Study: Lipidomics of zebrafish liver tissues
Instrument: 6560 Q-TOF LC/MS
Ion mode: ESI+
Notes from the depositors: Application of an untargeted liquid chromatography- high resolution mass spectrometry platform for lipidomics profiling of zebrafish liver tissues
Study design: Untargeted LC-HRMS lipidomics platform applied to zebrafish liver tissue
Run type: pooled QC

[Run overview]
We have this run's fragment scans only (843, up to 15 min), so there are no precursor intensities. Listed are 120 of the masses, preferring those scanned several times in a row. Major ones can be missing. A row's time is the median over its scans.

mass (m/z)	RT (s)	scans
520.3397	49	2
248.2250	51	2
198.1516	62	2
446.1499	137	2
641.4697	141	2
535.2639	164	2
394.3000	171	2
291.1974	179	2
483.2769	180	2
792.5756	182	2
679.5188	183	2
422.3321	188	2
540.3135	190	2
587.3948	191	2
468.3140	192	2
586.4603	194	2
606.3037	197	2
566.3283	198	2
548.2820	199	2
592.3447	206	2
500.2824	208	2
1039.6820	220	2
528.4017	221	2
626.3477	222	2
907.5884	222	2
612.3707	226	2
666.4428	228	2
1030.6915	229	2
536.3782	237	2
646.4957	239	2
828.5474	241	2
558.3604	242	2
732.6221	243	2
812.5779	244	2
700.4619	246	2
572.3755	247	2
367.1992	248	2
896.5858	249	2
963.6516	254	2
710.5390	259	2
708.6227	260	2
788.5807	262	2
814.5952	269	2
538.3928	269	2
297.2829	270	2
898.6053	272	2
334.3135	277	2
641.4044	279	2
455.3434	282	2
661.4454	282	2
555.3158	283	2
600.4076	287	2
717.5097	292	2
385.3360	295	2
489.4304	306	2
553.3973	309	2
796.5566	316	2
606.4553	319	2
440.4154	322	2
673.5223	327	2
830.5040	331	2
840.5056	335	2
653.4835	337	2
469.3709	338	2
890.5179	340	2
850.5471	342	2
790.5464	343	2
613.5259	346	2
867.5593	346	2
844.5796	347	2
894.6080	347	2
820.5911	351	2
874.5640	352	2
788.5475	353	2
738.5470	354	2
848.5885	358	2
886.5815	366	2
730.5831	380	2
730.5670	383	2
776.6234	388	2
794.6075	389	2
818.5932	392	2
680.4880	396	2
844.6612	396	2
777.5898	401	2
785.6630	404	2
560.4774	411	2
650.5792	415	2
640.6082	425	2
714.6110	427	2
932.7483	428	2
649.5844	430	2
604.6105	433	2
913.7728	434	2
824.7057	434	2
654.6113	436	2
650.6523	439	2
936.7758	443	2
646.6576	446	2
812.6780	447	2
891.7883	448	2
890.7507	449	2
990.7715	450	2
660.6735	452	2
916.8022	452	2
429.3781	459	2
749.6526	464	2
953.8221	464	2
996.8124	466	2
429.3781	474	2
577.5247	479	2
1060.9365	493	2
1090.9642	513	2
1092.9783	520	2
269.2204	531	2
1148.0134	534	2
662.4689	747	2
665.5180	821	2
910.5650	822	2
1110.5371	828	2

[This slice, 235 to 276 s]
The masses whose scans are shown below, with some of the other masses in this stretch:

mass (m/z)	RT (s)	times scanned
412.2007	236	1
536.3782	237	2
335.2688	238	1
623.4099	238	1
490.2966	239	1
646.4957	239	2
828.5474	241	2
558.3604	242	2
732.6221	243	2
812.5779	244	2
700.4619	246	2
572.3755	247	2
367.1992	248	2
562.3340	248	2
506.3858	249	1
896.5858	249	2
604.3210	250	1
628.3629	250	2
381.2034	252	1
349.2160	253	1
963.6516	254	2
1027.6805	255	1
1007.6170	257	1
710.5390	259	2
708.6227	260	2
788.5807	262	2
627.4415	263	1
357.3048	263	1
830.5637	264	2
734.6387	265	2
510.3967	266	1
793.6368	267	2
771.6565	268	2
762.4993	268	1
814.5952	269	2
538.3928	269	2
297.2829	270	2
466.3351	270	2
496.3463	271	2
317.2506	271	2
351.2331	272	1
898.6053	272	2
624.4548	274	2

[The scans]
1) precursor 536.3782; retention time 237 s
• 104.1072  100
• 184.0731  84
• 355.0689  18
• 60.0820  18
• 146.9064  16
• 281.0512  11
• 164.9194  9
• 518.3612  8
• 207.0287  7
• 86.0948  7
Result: [M+H]+ of LPC 19:1, C27H54NO7P (rule-based lipid annotation).
Peak formulas, by exact mass:
  104.1072 C5H14NO+
  184.0731 C5H15NO4P+
  518.3612 C27H53NO6P+ (H2O lost)

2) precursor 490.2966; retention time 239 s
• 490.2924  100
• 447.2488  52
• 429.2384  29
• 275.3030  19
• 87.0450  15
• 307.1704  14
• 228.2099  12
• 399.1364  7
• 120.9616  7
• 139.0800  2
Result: C22H46NNaO7P+; most likely C22H46NO7P as [M+Na]+. No structure assigned. A better scan would help confirm this. Estimated probability 0.79.
Peak formulas, by exact mass:
  87.0450 C4H7O2+
  429.2384 C20H39NaO6P+ (C2H7NO lost)
  447.2488 C20H41NaO7P+ (C2H5N lost)
  490.2924 C22H46NNaO7P+ precursor

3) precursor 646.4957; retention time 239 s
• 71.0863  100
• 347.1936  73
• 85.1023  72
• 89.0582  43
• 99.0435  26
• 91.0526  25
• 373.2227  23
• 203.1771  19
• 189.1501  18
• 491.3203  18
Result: Small ions: 71.0863 C5H11+. Formula: undetermined. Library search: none.

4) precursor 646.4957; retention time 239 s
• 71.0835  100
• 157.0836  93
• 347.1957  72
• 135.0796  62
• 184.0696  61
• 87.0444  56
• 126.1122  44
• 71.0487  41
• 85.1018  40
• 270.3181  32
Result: Small ions: 87.0444 C4H7O2+, 85.1018 C6H13+. Formula: undetermined. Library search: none.

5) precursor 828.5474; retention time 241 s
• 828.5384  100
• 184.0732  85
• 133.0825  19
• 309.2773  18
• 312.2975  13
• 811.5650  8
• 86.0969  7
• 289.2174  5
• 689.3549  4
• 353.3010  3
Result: C44H79NO11P+; most likely C44H78NO11P as [M+H]+. No structure assigned. Estimated probability 0.79.
Chance of each structure for C44H78NO11P [M+H]+:
  46% CCCCCC=CCC1C(=CC2OC2CCCC(=O)OC(COC(=O)CCCCCCCCCCCCCCC)COP(=O)([O-])OCC[N+](C)(C)C)C(=O)CC1O
  7% CCCCCCCCCCCCCCCC(=O)OCC(COP(=O)([O-])OCC[N+](C)(C)C)OC(=O)CCCC=CCC1OC1C=C1C(=O)CC(O)C1CCCCC
  47% something else
Peak formulas, by exact mass:
  86.0969 C5H12N+
  184.0732 C5H15NO4P+
  289.2174 C19H29O2+
  309.2773 C20H37O2+
  828.5384 C44H79NO11P+ precursor

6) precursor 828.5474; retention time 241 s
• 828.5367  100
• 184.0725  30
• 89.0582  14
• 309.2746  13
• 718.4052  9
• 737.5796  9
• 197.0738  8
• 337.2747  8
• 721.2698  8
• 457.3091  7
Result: Tentative composition C44H79NO11P+. A better scan would help confirm this.

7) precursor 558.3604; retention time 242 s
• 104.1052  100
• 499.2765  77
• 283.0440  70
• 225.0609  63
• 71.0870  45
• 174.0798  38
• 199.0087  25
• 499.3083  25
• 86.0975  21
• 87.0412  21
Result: Tentative composition C27H54NNaO7P+. A better scan would help confirm this.

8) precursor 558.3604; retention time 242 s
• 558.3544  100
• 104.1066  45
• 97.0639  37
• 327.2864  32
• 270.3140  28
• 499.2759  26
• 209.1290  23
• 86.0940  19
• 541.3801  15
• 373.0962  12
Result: Tentative composition C29H53NO7P+. Estimated probability 0.51.
Peak formulas, by exact mass:
  97.0639 C6H9O+
  104.1066 C5H14NO+
  209.1290 C9H22O3P+
  270.3140 C18H40N+
  558.3544 C29H53NO7P+ precursor

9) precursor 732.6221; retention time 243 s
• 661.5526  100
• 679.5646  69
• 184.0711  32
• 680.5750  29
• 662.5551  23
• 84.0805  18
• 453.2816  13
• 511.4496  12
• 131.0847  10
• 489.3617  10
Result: Small ions: 131.0847 C10H11+, 84.0805 C5H10N+. Formula: undetermined. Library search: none.

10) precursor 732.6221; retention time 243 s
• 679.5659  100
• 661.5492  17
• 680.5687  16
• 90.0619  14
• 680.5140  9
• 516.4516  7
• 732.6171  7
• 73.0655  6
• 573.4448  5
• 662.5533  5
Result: Tentative composition C45H82NO6+. A better scan would help confirm this. Estimated probability 0.77.
Peak formulas, by exact mass:
  73.0655 C4H9O+
  679.5659 C45H75O4+ (2 H2O + NH3 lost)
  732.6171 C45H82NO6+ precursor

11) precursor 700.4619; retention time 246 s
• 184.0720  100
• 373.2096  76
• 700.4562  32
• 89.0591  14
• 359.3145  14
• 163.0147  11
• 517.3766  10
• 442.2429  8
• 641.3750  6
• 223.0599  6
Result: Tentatively the lipid PS 31:2 (C37H68NO10P, [M+H-H2O]+). Estimated probability 0.59.
Peak formulas, by exact mass:
  163.0147 C5H8O4P+
  184.0720 C5H15NO4P+
  223.0599 C11H11O5+
  359.3145 C21H43O4+
  700.4562 C37H67NO9P+ precursor

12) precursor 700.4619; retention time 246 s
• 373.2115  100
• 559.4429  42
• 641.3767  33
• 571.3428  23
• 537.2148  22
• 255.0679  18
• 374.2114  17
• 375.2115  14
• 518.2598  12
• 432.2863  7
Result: Tentatively the lipid PE 32:4;O (C37H66NO9P, [M+H]+). Estimated probability 0.51.
Peak formulas, by exact mass:
  373.2115 C19H34O5P+
  374.2114 C25H28NO2+
  432.2863 C22H43NO5P+
  518.2598 C25H43O9P+•
  641.3767 C34H58O9P+ (C3H9N lost)

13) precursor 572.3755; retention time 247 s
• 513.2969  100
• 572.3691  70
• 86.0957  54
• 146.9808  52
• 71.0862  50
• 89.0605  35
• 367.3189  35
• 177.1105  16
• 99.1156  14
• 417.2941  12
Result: C28H56NNaO7P+; most likely C28H56NO7P as [M+Na]+. No structure assigned. Estimated probability 0.82. Likely class: Glycerophospholipids.
Peak formulas, by exact mass:
  71.0862 C5H11+
  86.0957 C5H12N+
  146.9808 C2H5NaO4P+
  513.2969 C25H47NaO7P+ (C3H9N lost)
  572.3691 C28H56NNaO7P+ precursor

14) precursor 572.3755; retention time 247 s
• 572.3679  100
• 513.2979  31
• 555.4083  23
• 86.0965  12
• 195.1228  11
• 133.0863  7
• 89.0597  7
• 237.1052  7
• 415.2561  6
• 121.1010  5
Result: C28H56NNaO7P+; most likely C28H56NO7P as [M+Na]+. No structure assigned. Estimated probability 0.76. Likely class: Glycerophospholipids. A better scan would help confirm this.
Peak formulas, by exact mass:
  86.0965 C5H12N+
  121.1010 C9H13+
  513.2979 C25H47NaO7P+ (C3H9N lost)
  572.3679 C28H56NNaO7P+ precursor

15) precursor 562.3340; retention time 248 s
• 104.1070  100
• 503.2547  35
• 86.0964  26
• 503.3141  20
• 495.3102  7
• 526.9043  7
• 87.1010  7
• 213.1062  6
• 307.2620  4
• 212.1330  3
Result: Tentatively the lipid LPC 18:0 (C26H54NO7P, [M+K]+). Estimated probability 0.55.
Peak formulas, by exact mass:
  86.0964 C5H12N+
  104.1070 C5H14NO+
  503.2547 C23H45KO7P+ (C3H9N lost)

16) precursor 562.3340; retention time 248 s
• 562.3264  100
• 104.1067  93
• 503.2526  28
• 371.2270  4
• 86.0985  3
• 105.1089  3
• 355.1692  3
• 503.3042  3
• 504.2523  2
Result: Tentatively the lipid LPC 18:0 (C26H54NO7P, [M+K]+). Estimated probability 0.56.
Peak formulas, by exact mass:
  104.1067 C5H14NO+
  503.2526 C23H45KO7P+ (C3H9N lost)
  562.3264 C26H54KNO7P+ precursor

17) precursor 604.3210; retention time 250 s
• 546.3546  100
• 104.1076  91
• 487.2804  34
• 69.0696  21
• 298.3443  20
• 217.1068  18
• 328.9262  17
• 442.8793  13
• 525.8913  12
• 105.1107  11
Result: Small ions: 104.1076 C5H14NO+, 69.0696 C5H9+. Formula: undetermined. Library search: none.

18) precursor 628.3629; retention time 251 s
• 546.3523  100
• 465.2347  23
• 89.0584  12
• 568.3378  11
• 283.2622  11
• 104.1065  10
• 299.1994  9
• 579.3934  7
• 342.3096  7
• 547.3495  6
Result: Losses from the precursor: C2H4O2 to 568.3378. Small ions: 104.1065 C5H14NO+. Formula: undetermined. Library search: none.

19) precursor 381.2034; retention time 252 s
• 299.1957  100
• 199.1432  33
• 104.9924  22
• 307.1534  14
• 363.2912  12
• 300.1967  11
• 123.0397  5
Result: Ranked ion formulas (unconfirmed): C19H29N2O6+, score 0.12. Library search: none.

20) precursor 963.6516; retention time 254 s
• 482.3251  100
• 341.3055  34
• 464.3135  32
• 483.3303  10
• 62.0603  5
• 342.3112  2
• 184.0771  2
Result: Composition C46H97N2O14P2+; not identified further. Estimated probability 0.95. Likely class: Glycerophospholipids.
Peak formulas, by exact mass:
  62.0603 C2H8NO+

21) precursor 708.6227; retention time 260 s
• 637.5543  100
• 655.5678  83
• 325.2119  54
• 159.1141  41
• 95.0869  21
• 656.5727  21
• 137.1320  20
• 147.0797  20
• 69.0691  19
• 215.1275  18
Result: C43H82NO6+; most likely C43H78O6 as [M+NH4]+. No structure assigned. Estimated probability 0.74. Likely class: Steroids and steroid derivatives. A better scan would help confirm this.
Peak formulas, by exact mass:
  69.0691 C5H9+
  137.1320 C10H17+
  147.0797 C10H11O+
  215.1275 C11H19O4+
  637.5543 C43H73O3+
  655.5678 C43H75O4+ (2 H2O + NH3 lost)

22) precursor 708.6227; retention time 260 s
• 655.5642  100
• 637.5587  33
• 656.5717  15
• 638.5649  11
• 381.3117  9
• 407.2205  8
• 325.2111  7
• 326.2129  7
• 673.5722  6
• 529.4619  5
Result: C43H82NO6+; most likely C43H78O6 as [M+NH4]+. No structure assigned. Estimated probability 0.76.
Chance of each structure for C43H78O6 [M+NH4]+:
  13% CC(CCC(=O)OCCCCCCCCCCCCCCCCCCCO)C1CCC2C3C(O)CC4CC(O)CCC4(C)C3CC(O)C12C (in silico)
  3% CCCCCCCCCCCCCCCC(=O)OCC(C)C(O)CCC(C)C1CCC2C3C(O)CC4CC(O)CCC4(C)C3CC(O)C12C (in silico)
  84% something else
Peak formulas, by exact mass:
  326.2129 C21H28NO2+
  637.5587 C43H73O3+
  655.5642 C43H75O4+ (2 H2O + NH3 lost)
  656.5717 C43H76O4+•
  673.5722 C43H77O5+ (H2O + NH3 lost)

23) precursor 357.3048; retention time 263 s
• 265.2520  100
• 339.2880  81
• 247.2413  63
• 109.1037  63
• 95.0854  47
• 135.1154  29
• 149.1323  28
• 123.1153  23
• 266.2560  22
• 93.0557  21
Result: Lipid MG 18:1 (C21H40O4, [M+H]+); chains and positions are not fixed. Estimated probability 0.91.
Peak formulas, by exact mass:
  95.0854 C7H11+
  149.1323 C11H17+
  247.2413 C18H31+
  265.2520 C18H33O+ (C3H8O3 lost)
  339.2880 C21H39O3+ (H2O lost)

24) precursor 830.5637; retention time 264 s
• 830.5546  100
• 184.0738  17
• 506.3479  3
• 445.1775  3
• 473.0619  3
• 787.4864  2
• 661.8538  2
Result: C44H81NO11P+; most likely C44H80NO11P as [M+H]+. No structure assigned. A better scan would help confirm this. Estimated probability 0.70.
Chance of each structure:
  9% CCCCCC=CCC1C(O)CC(=O)C1CC1OC1CCCC(=O)OC(COC(=O)CCCCCCCCCCCCCCC)COP(=O)([O-])OCC[N+](C)(C)C as [M+H]+
  3% CCCCCC=CCC1C(O)CC(=O)C1CC1OC1CCCC(=O)OC(COC(=O)CCCCCCCCCCCCCCC)COP(=O)(O)OCC[N+](C)(C)C as [M]+
  88% something else
Peak formulas, by exact mass:
  184.0738 C5H15NO4P+
  506.3479 C29H48NO6+
  830.5546 C44H81NO11P+ precursor

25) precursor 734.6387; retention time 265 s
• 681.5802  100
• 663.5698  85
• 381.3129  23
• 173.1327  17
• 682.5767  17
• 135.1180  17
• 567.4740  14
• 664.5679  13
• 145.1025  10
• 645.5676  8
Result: Tentative composition C45H84NO6+. Estimated probability 0.51.
Peak formulas, by exact mass:
  173.1327 C13H17+
  381.3129 C27H41O+
  663.5698 C45H75O3+
  664.5679 C44H74NO3+
  681.5802 C45H77O4+ (2 H2O + NH3 lost)
  682.5767 C44H76NO4+

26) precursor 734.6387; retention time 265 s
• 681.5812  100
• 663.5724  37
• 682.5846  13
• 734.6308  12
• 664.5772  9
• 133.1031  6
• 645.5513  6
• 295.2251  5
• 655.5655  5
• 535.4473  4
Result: Tentative composition C45H84NO6+. Estimated probability 0.51.
Peak formulas, by exact mass:
  295.2251 C18H31O3+
  655.5655 C43H75O4+
  663.5724 C45H75O3+
  681.5812 C45H77O4+ (2 H2O + NH3 lost)
  734.6308 C45H84NO6+ precursor

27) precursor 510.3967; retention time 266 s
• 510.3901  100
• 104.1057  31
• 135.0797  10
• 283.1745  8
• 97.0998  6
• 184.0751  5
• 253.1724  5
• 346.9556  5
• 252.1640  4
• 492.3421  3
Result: Composition C26H57NO6P+; not identified further. A better scan would help confirm this.

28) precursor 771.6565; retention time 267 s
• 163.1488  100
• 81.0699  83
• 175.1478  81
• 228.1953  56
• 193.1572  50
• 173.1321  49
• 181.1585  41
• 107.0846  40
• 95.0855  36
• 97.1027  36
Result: Small ions: 173.1321 C13H17+, 163.1488 C12H19+, 95.0855 C7H11+, 81.0699 C6H9+. Formula: undetermined. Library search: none.

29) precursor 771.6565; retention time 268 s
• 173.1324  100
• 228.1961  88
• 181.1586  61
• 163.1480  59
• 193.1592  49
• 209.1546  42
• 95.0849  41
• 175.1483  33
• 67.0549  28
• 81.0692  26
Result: Small ions: 173.1324 C13H17+, 163.1480 C12H19+, 95.0849 C7H11+, 81.0692 C6H9+, 67.0549 C5H7+. Formula: undetermined. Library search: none.

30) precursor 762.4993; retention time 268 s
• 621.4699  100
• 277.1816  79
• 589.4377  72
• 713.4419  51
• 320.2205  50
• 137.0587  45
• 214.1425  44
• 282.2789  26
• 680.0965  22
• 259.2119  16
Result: Tentative composition C39H73NO11P+. A better scan would help confirm this. Estimated probability 0.76.
Peak formulas, by exact mass:
  137.0587 C8H9O2+
  214.1425 C11H20NO3+
  282.2789 C18H36NO+
  320.2205 C19H30NO3+
  589.4377 C36H62O4P+
  621.4699 C37H65O7+
  713.4419 C38H66O10P+

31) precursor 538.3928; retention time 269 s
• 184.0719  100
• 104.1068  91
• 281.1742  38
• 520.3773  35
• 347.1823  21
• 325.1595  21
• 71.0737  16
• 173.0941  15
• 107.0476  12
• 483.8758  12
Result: [M+H]+ of LPC 19:0, C27H56NO7P (rule-based lipid annotation). The spectrum gives chain length, not branching or attachment site.
Peak formulas, by exact mass:
  104.1068 C5H14NO+
  184.0719 C5H15NO4P+
  281.1742 C16H25O4+
  520.3773 C27H55NO6P+ (H2O lost)

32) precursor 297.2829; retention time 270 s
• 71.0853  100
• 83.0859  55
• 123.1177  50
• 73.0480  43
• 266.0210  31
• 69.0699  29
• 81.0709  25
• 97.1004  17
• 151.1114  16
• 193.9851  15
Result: C19H37O2+; most likely C19H36O2 as [M+H]+. No structure assigned. A better scan would help confirm this. Estimated probability 0.70.
Peak formulas, by exact mass:
  69.0699 C5H9+
  71.0853 C5H11+
  83.0859 C6H11+
  97.1004 C7H13+
  123.1177 C9H15+
  151.1114 C10H15O+

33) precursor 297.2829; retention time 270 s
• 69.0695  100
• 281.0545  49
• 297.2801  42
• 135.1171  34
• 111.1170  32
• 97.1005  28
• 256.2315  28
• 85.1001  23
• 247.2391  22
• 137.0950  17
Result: Tentative composition C19H37O2+. A better scan would help confirm this. Estimated probability 0.52.
Peak formulas, by exact mass:
  69.0695 C5H9+
  85.1001 C6H13+
  97.1005 C7H13+
  111.1170 C8H15+
  135.1171 C10H15+
  137.0950 C9H13O+
  297.2801 C19H37O2+ precursor

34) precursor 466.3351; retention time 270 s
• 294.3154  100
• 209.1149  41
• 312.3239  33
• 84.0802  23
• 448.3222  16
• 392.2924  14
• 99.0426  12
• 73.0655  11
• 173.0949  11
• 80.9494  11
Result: Tentatively the lipid LPE O-18:1 (C23H48NO6P, [M+H]+). Estimated probability 0.51.
Peak formulas, by exact mass:
  73.0655 C4H9O+
  84.0802 C5H10N+
  173.0949 C12H13O+
  294.3154 C20H40N+
  312.3239 C20H42NO+
  392.2924 C20H43NO4P+ (C3H6O2 lost)

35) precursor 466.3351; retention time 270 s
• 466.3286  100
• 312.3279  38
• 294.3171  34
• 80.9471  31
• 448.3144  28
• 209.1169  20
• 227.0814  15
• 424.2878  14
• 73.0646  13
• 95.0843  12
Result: Tentative composition C23H49NO6P+.

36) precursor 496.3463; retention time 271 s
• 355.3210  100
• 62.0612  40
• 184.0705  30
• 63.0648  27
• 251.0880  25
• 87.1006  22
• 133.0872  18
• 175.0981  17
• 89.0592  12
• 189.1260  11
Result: Composition C24H51NO7P+; not identified further. A better scan would help confirm this.

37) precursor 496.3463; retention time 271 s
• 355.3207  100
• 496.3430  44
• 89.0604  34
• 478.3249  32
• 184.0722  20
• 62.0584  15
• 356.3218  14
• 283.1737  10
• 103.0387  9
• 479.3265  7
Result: Composition C24H51NO7P+; not identified further. Estimated probability 1.00. Likely class: Glycerophospholipids.
Peak formulas, by exact mass:
  103.0387 C4H7O3+
  184.0722 C5H15NO4P+
  355.3207 C22H43O3+
  496.3430 C24H51NO7P+ precursor

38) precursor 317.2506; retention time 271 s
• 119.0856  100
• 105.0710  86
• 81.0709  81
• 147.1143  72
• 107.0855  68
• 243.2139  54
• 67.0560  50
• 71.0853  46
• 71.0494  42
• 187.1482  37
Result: C21H33O2+; most likely C21H32O2 as [M+H]+. No structure assigned.

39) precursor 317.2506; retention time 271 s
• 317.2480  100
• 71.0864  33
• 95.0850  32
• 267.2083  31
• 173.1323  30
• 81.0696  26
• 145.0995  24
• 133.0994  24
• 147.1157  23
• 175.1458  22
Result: Tentatively the lipid FA 20:5 methyl ester (C21H32O2, [M+H]+). Estimated probability 0.54.
Peak formulas, by exact mass:
  71.0864 C5H11+
  81.0696 C6H9+
  95.0850 C7H11+
  147.1157 C11H15+
  173.1323 C13H17+
  317.2480 C21H33O2+ precursor

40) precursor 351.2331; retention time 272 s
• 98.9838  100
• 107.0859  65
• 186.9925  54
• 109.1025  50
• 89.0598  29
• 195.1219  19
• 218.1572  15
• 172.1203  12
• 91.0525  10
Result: Small ions: 107.0859 C8H11+, 89.0598 C4H9O2+. Formula: undetermined. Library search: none.

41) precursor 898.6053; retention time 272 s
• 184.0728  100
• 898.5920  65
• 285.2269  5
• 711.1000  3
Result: Tentatively the lipid PC 44:10;O (C52H84NO9P, [M+H]+). Estimated probability 0.67.
Peak formulas, by exact mass:
  184.0728 C5H15NO4P+
  898.5920 C52H85NO9P+ precursor

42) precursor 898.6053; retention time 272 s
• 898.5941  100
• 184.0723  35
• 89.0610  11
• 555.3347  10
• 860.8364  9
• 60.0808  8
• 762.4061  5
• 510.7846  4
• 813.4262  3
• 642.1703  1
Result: Probably PC 44:10;O, C52H84NO9P, as [M+H]+. A better scan would help confirm this. Estimated probability 0.74.
Peak formulas, by exact mass:
  60.0808 C3H10N+
  184.0723 C5H15NO4P+
  898.5941 C52H85NO9P+ precursor

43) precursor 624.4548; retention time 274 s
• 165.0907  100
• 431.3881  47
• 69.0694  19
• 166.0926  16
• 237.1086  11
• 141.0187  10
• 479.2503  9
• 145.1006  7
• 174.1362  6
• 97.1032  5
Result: C35H62NO8+; most likely C35H58O8 as [M+NH4]+. No structure assigned. Estimated probability 0.95. Likely class: Prenol lipids.
Chance of each structure for C35H58O8 [M+NH4]+:
  21% Cc1c(C)c2c(c(C)c1OC1OC(C(=O)O)C(O)C(O)C1O)CCC(C)(CCCC(C)CCCC(C)CCCC(C)C)O2 (in silico)
  79% something else
Peak formulas, by exact mass:
  69.0694 C5H9+
  141.0187 C6H5O4+
  145.1006 C11H13+
  165.0907 C10H13O2+
  431.3881 C29H51O2+

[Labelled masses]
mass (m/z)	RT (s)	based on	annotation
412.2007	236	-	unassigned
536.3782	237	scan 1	LPC 19:1, C27H54NO7P [M+H]+
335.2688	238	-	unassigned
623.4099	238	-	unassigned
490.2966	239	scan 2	probably C22H46NO7P [M+Na]+
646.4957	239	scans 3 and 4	unassigned
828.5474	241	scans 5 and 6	probably C44H78NO11P [M+H]+
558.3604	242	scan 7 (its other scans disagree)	tentatively C27H54NNaO7P+
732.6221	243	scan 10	tentatively C45H82NO6+
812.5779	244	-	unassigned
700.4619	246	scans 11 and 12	tentatively PS 31:2, C37H68NO10P [M+H-H2O]+
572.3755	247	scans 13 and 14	probably C28H56NO7P [M+Na]+
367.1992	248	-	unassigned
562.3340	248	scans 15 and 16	tentatively LPC 18:0, C26H54NO7P [M+K]+
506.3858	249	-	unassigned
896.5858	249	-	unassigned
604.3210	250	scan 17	unassigned
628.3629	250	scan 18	unassigned
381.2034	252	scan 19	unassigned
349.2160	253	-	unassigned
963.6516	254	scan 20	C46H97N2O14P2+
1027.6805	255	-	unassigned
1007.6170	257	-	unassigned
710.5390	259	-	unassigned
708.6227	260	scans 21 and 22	probably C43H78O6 [M+NH4]+
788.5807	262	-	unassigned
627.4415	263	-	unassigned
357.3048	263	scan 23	MG 18:1, C21H40O4 [M+H]+
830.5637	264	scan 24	probably C44H80NO11P [M+H]+
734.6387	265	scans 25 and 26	tentatively C45H84NO6+
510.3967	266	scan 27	probably C26H57NO6P+
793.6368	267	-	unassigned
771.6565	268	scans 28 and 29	unassigned
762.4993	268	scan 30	tentatively C39H73NO11P+
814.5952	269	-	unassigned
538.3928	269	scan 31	LPC 19:0, C27H56NO7P [M+H]+
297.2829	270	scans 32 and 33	probably C19H36O2 [M+H]+
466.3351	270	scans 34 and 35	tentatively LPE O-18:1, C23H48NO6P [M+H]+
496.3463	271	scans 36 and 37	probably C24H51NO7P+
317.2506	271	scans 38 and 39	tentatively FA 20:5 methyl ester, C21H32O2 [M+H]+
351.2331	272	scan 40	unassigned
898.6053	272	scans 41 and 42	likely PC 44:10;O, C52H84NO9P [M+H]+
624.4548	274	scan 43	probably C35H58O8 [M+NH4]+